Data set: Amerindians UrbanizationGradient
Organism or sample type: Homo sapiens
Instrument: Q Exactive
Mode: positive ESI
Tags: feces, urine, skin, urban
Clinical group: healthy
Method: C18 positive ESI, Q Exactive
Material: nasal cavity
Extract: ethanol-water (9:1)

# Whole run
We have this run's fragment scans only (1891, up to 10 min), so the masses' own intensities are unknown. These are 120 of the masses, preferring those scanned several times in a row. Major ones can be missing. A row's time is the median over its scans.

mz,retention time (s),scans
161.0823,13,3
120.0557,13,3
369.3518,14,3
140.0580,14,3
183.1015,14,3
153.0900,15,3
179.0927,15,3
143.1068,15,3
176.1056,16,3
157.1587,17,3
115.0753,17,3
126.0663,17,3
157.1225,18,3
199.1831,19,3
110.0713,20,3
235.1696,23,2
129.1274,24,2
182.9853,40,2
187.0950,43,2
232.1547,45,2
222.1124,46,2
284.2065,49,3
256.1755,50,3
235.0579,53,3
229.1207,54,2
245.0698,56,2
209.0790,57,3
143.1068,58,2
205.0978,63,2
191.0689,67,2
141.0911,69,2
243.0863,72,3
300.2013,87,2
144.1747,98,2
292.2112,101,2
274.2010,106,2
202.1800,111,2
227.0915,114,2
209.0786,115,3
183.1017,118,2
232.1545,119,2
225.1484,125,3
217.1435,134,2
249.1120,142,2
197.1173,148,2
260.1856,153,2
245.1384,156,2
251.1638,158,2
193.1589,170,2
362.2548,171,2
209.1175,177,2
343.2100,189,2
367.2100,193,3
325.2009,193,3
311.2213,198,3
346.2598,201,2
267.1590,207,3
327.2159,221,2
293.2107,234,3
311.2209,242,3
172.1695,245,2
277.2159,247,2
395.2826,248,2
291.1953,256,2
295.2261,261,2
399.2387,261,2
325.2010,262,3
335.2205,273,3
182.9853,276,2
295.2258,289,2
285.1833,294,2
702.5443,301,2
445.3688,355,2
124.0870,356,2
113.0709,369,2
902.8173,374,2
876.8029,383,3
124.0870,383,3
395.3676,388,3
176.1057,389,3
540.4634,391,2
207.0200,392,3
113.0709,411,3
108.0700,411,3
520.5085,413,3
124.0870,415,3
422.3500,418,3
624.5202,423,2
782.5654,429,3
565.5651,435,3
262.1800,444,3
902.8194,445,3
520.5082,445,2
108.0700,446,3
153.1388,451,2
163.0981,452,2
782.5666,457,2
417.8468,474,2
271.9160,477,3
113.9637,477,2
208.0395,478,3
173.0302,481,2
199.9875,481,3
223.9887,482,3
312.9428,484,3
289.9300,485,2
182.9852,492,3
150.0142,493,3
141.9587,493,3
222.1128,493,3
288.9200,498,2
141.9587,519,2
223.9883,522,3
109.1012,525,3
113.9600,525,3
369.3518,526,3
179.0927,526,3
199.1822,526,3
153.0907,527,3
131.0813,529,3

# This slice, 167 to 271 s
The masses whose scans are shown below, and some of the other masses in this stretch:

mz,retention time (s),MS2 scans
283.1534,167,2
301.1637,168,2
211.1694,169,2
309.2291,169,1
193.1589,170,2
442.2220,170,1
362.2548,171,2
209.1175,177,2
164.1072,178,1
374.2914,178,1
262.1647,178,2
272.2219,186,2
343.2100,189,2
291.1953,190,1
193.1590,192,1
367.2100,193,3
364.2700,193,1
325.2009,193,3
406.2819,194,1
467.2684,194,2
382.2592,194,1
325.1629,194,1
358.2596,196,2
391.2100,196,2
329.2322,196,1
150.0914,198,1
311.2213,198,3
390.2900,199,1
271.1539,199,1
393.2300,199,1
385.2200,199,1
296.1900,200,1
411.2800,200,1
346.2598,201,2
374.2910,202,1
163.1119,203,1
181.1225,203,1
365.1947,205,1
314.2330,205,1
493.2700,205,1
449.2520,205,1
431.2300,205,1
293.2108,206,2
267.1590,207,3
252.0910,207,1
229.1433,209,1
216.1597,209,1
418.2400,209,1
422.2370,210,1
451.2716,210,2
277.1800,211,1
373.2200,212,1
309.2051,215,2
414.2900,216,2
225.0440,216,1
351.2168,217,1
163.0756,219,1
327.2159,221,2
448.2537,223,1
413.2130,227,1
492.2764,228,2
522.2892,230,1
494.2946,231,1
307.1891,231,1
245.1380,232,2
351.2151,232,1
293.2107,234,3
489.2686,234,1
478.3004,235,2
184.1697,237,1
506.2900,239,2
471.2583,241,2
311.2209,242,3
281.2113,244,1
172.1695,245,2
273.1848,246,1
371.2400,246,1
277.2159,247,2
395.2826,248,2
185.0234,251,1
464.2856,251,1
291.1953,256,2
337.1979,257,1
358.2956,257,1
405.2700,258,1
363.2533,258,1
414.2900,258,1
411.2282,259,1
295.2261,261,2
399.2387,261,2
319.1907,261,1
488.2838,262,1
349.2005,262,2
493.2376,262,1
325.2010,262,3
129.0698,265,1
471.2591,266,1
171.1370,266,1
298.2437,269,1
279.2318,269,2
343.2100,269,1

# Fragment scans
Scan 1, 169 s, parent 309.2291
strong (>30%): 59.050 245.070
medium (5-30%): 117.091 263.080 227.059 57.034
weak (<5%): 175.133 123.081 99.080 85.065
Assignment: Likely formula C15H32O6 ([M+H]+, ion C15H33O6+). Likely class: Organooxygen compounds.
Possible structures for C15H32O6 [M+H]+ (probability): PPG (5), CC(O)COC(C)COC(C)COC(C)COC(C)CO, p=0.28; CC(O)COCC(C)OC(C)COCC(C)OC(C)CO, p=0.08; CC(O)COC(C)COCC(C)OCC(C)OCC(C)O, p=0.04; OCCCOCCCOCCCOCCCOCCCO, p=0.03; none of these, p=0.57
Annotated peaks: m/z 57.034 C3H5O+; m/z 59.050 C3H7O+; m/z 117.091 C6H13O2+

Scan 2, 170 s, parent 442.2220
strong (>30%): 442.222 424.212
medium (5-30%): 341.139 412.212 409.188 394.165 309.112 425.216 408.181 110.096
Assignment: Tentative composition C25H32NO6+.
Annotated peaks: m/z 110.096 C7H12N+; m/z 309.112 C19H17O4+; m/z 341.139 C20H21O5+; m/z 394.165 C23H24NO5+; m/z 408.181 C24H26NO5+; m/z 409.188 C24H27NO5+•; m/z 412.212 C24H30NO5+; m/z 424.212 C25H30NO5+; m/z 442.222 C25H32NO6+ precursor

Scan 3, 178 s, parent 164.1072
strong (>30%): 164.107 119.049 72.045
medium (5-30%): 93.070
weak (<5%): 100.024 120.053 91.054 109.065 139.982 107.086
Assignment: Likely formula C10H13NO ([M+H]+, ion C10H14NO+).
Possible structures for C10H13NO [M+H]+ (probability): N,N,4-trimethylbenzamide, Cc1ccc(C(=O)N(C)C)cc1, p=0.09; n,n,3-trimethylbenzamide, Cc1cccc(C(=O)N(C)C)c1, p=0.08; N,N-dimethylcyclohepta-2,4,6-triene-1-carboxamide, CN(C)C(=O)C1C=CC=CC=C1, p=0.04; none of these, p=0.79
Annotated peaks: m/z 72.045 C3H6NO+; m/z 91.054 C7H7+; m/z 93.070 C7H9+; m/z 109.065 C7H9O+; m/z 119.049 C8H7O+; m/z 164.107 C10H14NO+ precursor

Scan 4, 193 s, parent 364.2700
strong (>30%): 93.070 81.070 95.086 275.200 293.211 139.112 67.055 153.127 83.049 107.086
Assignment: Likely formula C18H34O6 ([M+NH4]+, ion C18H38NO6+).
Annotated peaks: m/z 67.055 C5H7+; m/z 81.070 C6H9+; m/z 83.049 C5H7O+; m/z 93.070 C7H9+; m/z 95.086 C7H11+; m/z 107.086 C8H11+; m/z 139.112 C9H15O+; m/z 153.127 C10H17O+; m/z 275.200 C18H27O2+; m/z 293.211 C18H29O3+

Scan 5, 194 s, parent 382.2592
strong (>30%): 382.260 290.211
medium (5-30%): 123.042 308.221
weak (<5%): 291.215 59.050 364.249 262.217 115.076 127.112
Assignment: Likely formula C21H35NO5 ([M+H]+, ion C21H36NO5+).
Annotated peaks: m/z 59.050 C3H7O+; m/z 115.076 C6H11O2+; m/z 262.217 C17H28NO+; m/z 290.211 C18H28NO2+; m/z 308.221 C18H30NO3+; m/z 364.249 C21H34NO4+; m/z 382.260 C21H36NO5+ precursor

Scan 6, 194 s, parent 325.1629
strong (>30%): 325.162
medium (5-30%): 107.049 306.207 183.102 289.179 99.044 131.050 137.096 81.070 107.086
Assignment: Tentative composition C15H26NaO6+. This ion alone may not settle the call.
Annotated peaks: m/z 81.070 C6H9+; m/z 99.044 C5H7O2+; m/z 107.049 C7H7O+; m/z 107.086 C8H11+; m/z 131.050 C9H7O+; m/z 137.096 C9H13O+; m/z 183.102 C10H15O3+; m/z 325.162 C15H26NaO6+ precursor

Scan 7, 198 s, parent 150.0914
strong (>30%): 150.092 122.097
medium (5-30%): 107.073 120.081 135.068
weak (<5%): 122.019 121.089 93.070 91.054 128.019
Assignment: Tentative: 4-(Dimethylamino)benzaldehyde (C9H11NO, [M+H]+), CN(C)c1ccc(C=O)cc1, or a close isomer. Ambiguous: N-(2,4-Dimethylphenyl)formamide (Cc1ccc(NC=O)c(C)c1) fits too.
Annotated peaks: m/z 107.073 C7H9N+•; m/z 120.081 C8H10N+; m/z 122.097 C8H12N+; m/z 135.068 C8H9NO+•; m/z 150.092 C9H12NO+ precursor

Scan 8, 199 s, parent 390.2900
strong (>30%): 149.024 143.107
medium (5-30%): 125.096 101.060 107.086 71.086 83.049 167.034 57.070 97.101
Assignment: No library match. No confident formula. By mass alone: 143.107 C8H15O2+, 125.096 C8H13O+, 107.086 C8H11+, 101.060 C5H9O2+, 97.101 C7H13+, 83.049 C5H7O+, 71.086 C5H11+, 57.070 C4H9+.

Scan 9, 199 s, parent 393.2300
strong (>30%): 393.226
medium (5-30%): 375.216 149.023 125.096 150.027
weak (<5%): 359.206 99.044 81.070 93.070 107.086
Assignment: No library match. No confident formula. By mass alone: 107.086 C8H11+, 99.044 C5H7O2+, 93.070 C7H9+, 81.070 C6H9+.

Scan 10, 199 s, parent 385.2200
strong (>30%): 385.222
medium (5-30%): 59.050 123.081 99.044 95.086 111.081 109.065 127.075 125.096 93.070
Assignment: Tentative composition C20H33O7+. This ion alone may not settle the call.
Annotated peaks: m/z 59.050 C3H7O+; m/z 93.070 C7H9+; m/z 95.086 C7H11+; m/z 99.044 C5H7O2+; m/z 109.065 C7H9O+; m/z 111.081 C7H11O+; m/z 123.081 C8H11O+; m/z 125.096 C8H13O+; m/z 127.075 C7H11O2+; m/z 385.222 C20H33O7+ precursor

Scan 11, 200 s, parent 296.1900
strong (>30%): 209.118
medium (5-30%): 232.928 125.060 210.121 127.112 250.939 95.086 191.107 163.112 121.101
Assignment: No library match. No confident formula. By mass alone: 95.086 C7H11+.

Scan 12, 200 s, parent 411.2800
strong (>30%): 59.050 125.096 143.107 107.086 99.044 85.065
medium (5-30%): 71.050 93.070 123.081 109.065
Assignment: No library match. No confident formula. By mass alone: 143.107 C8H15O2+, 125.096 C8H13O+, 123.081 C8H11O+, 109.065 C7H9O+, 107.086 C8H11+, 99.044 C5H7O2+, 93.070 C7H9+, 85.065 C5H9O+, 71.050 C4H7O+, 59.050 C3H7O+.

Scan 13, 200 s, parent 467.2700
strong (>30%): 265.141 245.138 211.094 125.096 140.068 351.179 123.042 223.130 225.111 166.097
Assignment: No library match. No confident formula. By mass alone: 125.096 C8H13O+.

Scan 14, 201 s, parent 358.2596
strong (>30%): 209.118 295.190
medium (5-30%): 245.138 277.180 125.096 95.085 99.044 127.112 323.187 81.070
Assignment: Likely formula C19H32O5 ([M+NH4]+, ion C19H36NO5+). This scan alone may not settle the call.
Annotated peaks: m/z 81.070 C6H9+; m/z 95.085 C7H11+; m/z 99.044 C5H7O2+; m/z 125.096 C8H13O+; m/z 127.112 C8H15O+; m/z 245.138 C12H21O5+; m/z 277.180 C17H25O3+; m/z 295.190 C17H27O4+

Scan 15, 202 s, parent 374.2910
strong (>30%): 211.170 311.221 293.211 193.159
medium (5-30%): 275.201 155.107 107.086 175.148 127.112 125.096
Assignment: Tentative composition C20H40NO5+. This scan alone may not settle the call.
Annotated peaks: m/z 107.086 C8H11+; m/z 125.096 C8H13O+; m/z 127.112 C8H15O+; m/z 155.107 C9H15O2+; m/z 175.148 C13H19+; m/z 193.159 C13H21O+; m/z 211.170 C13H23O2+; m/z 275.201 C18H27O2+; m/z 293.211 C18H29O3+; m/z 311.221 C18H31O4+

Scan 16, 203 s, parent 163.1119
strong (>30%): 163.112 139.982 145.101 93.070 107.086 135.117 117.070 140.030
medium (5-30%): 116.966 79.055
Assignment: Ion formula C11H15O+; adduct and structure open.
Annotated peaks: m/z 79.055 C6H7+; m/z 93.070 C7H9+; m/z 107.086 C8H11+; m/z 117.070 C9H9+; m/z 135.117 C10H15+; m/z 145.101 C11H13+; m/z 163.112 C11H15O+ precursor

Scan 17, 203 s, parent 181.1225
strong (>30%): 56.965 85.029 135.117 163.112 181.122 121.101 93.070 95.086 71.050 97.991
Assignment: Ion formula C11H17O2+; adduct and structure open.
Annotated peaks: m/z 71.050 C4H7O+; m/z 85.029 C4H5O2+; m/z 93.070 C7H9+; m/z 95.086 C7H11+; m/z 135.117 C10H15+; m/z 163.112 C11H15O+; m/z 181.122 C11H17O2+ precursor

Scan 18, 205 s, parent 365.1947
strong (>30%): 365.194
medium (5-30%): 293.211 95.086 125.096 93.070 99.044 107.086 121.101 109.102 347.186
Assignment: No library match. Tentative formulas, best first: C20H29O6+, score 0.79. Top candidate: [M+H]+ of C20H28O6. Under C20H29O6+: assigned product ions: 347.186 C20H27O5+, 293.211 C18H29O3+, 125.096 C8H13O+, 109.102 C8H13+, 107.086 C8H11+, 99.044 C5H7O2+, 95.086 C7H11+, 93.070 C7H9+. Losses from the precursor: H2O to 347.186.

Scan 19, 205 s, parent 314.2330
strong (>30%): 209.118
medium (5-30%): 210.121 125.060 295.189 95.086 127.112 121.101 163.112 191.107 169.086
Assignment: Tentative composition C17H32NO4+. Some main peaks are unassigned, so the spectrum may be mixed.

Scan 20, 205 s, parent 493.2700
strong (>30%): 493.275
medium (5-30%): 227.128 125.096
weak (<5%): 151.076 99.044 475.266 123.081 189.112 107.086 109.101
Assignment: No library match. Tentative formulas, best first: C29H37N2O5+, score 0.37; C27H42O6P+, score 0.14. By mass alone: 123.081 C8H11O+, 109.101 C8H13+, 107.086 C8H11+.

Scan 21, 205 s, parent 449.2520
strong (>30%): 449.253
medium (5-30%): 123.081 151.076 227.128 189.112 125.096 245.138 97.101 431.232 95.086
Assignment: Tentative composition C23H38NaO7+. This ion alone may not settle the call.
Annotated peaks: m/z 95.086 C7H11+; m/z 97.101 C7H13+; m/z 123.081 C8H11O+; m/z 125.096 C8H13O+; m/z 151.076 C9H11O2+; m/z 189.112 C9H17O4+; m/z 227.128 C12H19O4+; m/z 245.138 C12H21O5+; m/z 449.253 C23H38NaO7+ precursor

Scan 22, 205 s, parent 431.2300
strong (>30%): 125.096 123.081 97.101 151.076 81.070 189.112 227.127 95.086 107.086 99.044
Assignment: Tentative composition C21H35O9+.
Annotated peaks: m/z 81.070 C6H9+; m/z 95.086 C7H11+; m/z 97.101 C7H13+; m/z 99.044 C5H7O2+; m/z 107.086 C8H11+; m/z 123.081 C8H11O+; m/z 125.096 C8H13O+; m/z 151.076 C9H11O2+; m/z 189.112 C9H17O4+; m/z 227.127 C12H19O4+

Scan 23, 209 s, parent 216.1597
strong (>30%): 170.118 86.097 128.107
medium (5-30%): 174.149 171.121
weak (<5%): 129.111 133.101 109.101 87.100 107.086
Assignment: C11H21NO3, seen as [M+H]+; assigned to Ethyl 3-(N-butylacetamido)propionate, CCCCN(CCC(=O)OCC)C(C)=O.
Possible structures for C11H21NO3 [M+H]+ (probability): Ethyl 3-(N-butylacetamido)propionate, CCCCN(CCC(=O)OCC)C(C)=O, p=0.96; none of these, p=0.04
Annotated peaks: m/z 86.097 C5H12N+; m/z 128.107 C7H14NO+; m/z 170.118 C9H16NO2+; m/z 174.149 C9H20NO2+

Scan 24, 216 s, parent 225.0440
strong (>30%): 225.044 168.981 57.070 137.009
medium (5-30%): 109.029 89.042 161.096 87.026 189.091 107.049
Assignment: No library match. Tentative formulas, best first: C8H9N4O2S+, score 0.68. Top candidate: [M+H]+ of C8H8N4O2S. Under C8H9N4O2S+: fragments: 168.981 C4HN4O2S+, 137.009 C4HN4O2+, 109.029 C6H5O2+, 87.026 C4H7S+. Losses from the precursor: C4H8 to 168.981.

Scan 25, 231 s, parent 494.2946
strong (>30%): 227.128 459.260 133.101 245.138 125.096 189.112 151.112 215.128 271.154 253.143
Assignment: Ion formula C23H44NO10+; adduct and structure open.
Annotated peaks: m/z 125.096 C8H13O+; m/z 133.101 C10H13+; m/z 151.112 C10H15O+; m/z 189.112 C9H17O4+; m/z 215.128 C11H19O4+; m/z 227.128 C12H19O4+; m/z 245.138 C12H21O5+; m/z 253.143 C14H21O4+; m/z 271.154 C14H23O5+; m/z 459.260 C23H39O9+

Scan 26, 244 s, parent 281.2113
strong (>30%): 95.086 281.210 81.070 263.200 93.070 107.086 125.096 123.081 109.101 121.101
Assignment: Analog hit: FA 18:3;O2 | [M+H-H2O]+ | delta -12.0000 | -C. That gives C17H29O3+. Treat the relationship as a lead only.
Annotated peaks: m/z 81.070 C6H9+; m/z 93.070 C7H9+; m/z 95.086 C7H11+; m/z 107.086 C8H11+; m/z 109.101 C8H13+; m/z 123.081 C8H11O+; m/z 125.096 C8H13O+; m/z 263.200 C17H27O2+; m/z 281.210 C17H29O3+ precursor

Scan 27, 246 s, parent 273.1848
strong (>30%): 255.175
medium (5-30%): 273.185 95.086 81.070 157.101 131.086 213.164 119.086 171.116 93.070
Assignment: Ion formula C18H25O2+; adduct and structure open.
Annotated peaks: m/z 81.070 C6H9+; m/z 93.070 C7H9+; m/z 95.086 C7H11+; m/z 119.086 C9H11+; m/z 131.086 C10H11+; m/z 157.101 C12H13+; m/z 171.116 C13H15+; m/z 213.164 C16H21+; m/z 255.175 C18H23O+; m/z 273.185 C18H25O2+ precursor

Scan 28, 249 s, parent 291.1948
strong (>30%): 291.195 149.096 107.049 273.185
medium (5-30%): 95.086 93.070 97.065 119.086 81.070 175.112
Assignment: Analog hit: FA 18:4;O | [M+H]+ | delta -2.0157 | -H2. So [M+H]+ of C18H26O3. The link is tentative.
Annotated peaks: m/z 81.070 C6H9+; m/z 93.070 C7H9+; m/z 95.086 C7H11+; m/z 97.065 C6H9O+; m/z 107.049 C7H7O+; m/z 119.086 C9H11+; m/z 149.096 C10H13O+; m/z 175.112 C12H15O+; m/z 273.185 C18H25O2+; m/z 291.195 C18H27O3+ precursor

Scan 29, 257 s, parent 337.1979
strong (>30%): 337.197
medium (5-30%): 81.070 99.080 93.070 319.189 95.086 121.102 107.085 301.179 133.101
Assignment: Tentative composition C17H30NaO5+. This ion alone may not settle the call.
Annotated peaks: m/z 81.070 C6H9+; m/z 93.070 C7H9+; m/z 95.086 C7H11+; m/z 99.080 C6H11O+; m/z 107.085 C8H11+; m/z 133.101 C10H13+; m/z 319.189 C17H28NaO4+; m/z 337.197 C17H30NaO5+ precursor

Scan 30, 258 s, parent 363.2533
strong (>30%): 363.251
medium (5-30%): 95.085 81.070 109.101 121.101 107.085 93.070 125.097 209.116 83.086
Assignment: Ion formula C22H35O4+; adduct and structure open.
Annotated peaks: m/z 81.070 C6H9+; m/z 83.086 C6H11+; m/z 93.070 C7H9+; m/z 95.085 C7H11+; m/z 107.085 C8H11+; m/z 109.101 C8H13+; m/z 125.097 C8H13O+; m/z 209.116 C12H17O3+; m/z 363.251 C22H35O4+ precursor

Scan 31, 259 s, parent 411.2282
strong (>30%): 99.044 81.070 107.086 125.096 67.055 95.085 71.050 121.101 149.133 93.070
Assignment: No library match. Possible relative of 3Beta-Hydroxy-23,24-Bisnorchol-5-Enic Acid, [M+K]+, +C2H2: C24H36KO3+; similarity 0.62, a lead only. No confident formula. By mass alone: 149.133 C11H17+, 125.096 C8H13O+, 107.086 C8H11+, 95.085 C7H11+, 93.070 C7H9+, 81.070 C6H9+, 71.050 C4H7O+, 67.055 C5H7+.

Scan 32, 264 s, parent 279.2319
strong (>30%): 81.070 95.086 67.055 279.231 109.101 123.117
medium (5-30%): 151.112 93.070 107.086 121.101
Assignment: Ion formula C18H31O2+; adduct and structure open. Likely class: Fatty Acyls.
Annotated peaks: m/z 67.055 C5H7+; m/z 81.070 C6H9+; m/z 93.070 C7H9+; m/z 95.086 C7H11+; m/z 107.086 C8H11+; m/z 109.101 C8H13+; m/z 123.117 C9H15+; m/z 151.112 C10H15O+; m/z 279.231 C18H31O2+ precursor

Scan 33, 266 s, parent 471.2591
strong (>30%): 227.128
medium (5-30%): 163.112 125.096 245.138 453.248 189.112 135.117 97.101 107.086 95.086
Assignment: Tentative composition C24H39O9+.
Annotated peaks: m/z 95.086 C7H11+; m/z 97.101 C7H13+; m/z 107.086 C8H11+; m/z 125.096 C8H13O+; m/z 135.117 C10H15+; m/z 163.112 C11H15O+; m/z 189.112 C9H17O4+; m/z 227.128 C12H19O4+; m/z 245.138 C12H21O5+; m/z 453.248 C24H37O8+

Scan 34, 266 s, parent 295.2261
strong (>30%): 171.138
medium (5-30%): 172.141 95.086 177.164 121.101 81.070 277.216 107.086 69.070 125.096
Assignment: Ion formula C18H31O3+; adduct and structure open.
Annotated peaks: m/z 69.070 C5H9+; m/z 81.070 C6H9+; m/z 95.086 C7H11+; m/z 107.086 C8H11+; m/z 125.096 C8H13O+; m/z 171.138 C10H19O2+; m/z 177.164 C13H21+; m/z 277.216 C18H29O2+

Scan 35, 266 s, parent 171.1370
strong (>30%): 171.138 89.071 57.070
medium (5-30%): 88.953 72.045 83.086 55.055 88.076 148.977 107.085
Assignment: Ion formula C10H19O2+; adduct and structure open.

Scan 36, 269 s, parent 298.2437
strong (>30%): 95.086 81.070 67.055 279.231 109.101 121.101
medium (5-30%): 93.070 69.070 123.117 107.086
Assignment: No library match. No confident formula. By mass alone: 95.086 C7H11+, 93.070 C7H9+, 81.070 C6H9+, 69.070 C5H9+, 67.055 C5H7+.

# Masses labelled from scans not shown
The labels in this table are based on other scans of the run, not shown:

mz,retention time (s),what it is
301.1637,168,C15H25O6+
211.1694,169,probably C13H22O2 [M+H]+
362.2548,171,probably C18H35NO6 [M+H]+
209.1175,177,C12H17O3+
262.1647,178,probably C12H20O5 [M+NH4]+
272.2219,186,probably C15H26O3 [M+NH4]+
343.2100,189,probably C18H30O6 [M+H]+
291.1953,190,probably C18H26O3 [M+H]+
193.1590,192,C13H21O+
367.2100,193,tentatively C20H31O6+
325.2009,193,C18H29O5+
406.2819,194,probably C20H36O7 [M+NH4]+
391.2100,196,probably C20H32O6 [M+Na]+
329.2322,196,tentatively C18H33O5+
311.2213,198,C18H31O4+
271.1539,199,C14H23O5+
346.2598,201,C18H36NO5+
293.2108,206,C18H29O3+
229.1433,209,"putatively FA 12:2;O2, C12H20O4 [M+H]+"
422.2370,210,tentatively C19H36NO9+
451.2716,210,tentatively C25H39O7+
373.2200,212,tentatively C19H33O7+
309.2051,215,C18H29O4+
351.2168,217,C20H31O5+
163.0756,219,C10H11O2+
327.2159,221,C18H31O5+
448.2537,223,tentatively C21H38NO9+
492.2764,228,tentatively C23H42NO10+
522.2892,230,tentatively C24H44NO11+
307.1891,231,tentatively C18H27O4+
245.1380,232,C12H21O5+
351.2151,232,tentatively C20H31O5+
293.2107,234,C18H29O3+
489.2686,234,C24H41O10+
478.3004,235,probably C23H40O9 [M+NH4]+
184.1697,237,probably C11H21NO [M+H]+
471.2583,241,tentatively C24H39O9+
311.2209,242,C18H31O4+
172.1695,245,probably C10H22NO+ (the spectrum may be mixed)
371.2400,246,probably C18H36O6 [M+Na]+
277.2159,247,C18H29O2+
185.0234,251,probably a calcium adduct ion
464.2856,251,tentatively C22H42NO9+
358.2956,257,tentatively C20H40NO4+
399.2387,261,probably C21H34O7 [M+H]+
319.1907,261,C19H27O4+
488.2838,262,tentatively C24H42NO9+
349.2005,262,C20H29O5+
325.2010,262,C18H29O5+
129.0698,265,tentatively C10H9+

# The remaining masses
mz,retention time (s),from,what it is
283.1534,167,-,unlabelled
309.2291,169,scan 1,probably C15H32O6 [M+H]+
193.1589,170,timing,probably [M+H-H2O]+ of the molecule that gives 211.1694 (C13H22O2)
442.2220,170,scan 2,tentatively C25H32NO6+
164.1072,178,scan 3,probably C10H13NO [M+H]+
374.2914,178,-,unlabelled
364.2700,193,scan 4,probably C18H34O6 [M+NH4]+
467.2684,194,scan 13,unlabelled
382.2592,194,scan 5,probably C21H35NO5 [M+H]+
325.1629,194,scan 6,tentatively C15H26NaO6+
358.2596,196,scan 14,probably C19H32O5 [M+NH4]+
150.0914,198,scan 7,"tentatively 4-(Dimethylamino)benzaldehyde or an isomer, C9H11NO [M+H]+, usually a lab contaminant"
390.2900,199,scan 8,unlabelled
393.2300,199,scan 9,unlabelled
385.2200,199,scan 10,tentatively C20H33O7+
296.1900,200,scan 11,unlabelled
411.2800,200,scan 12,unlabelled
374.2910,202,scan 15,tentatively C20H40NO5+
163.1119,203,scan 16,C11H15O+
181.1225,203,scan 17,C11H17O2+
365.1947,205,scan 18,unlabelled
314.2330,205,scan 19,tentatively C17H32NO4+ (the spectrum may be mixed)
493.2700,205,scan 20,unlabelled
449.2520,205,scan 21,tentatively C23H38NaO7+
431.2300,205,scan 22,tentatively C21H35O9+
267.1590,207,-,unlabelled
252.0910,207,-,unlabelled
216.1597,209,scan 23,"Ethyl 3-(N-butylacetamido)propionate, C11H21NO3 [M+H]+"
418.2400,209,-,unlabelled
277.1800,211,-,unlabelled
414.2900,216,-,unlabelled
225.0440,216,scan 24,unlabelled
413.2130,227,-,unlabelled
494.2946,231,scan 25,C23H44NO10+
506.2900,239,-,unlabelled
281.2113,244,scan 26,C17H29O3+
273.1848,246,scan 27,C18H25O2+
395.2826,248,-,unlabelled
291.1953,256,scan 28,probably C18H26O3 [M+H]+
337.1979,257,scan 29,tentatively C17H30NaO5+
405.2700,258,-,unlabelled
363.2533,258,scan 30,C22H35O4+
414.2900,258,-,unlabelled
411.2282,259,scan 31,unlabelled
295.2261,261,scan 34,C18H31O3+
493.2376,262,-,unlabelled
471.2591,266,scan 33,tentatively C24H39O9+
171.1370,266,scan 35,probably C10H19O2+
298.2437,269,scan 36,unlabelled
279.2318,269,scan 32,C18H31O2+
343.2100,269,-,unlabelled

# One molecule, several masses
- At 169 s, 2 masses probably come from one molecule, C13H22O2: 211.1694 [M+H]+ and 193.1589 [M+H-H2O]+.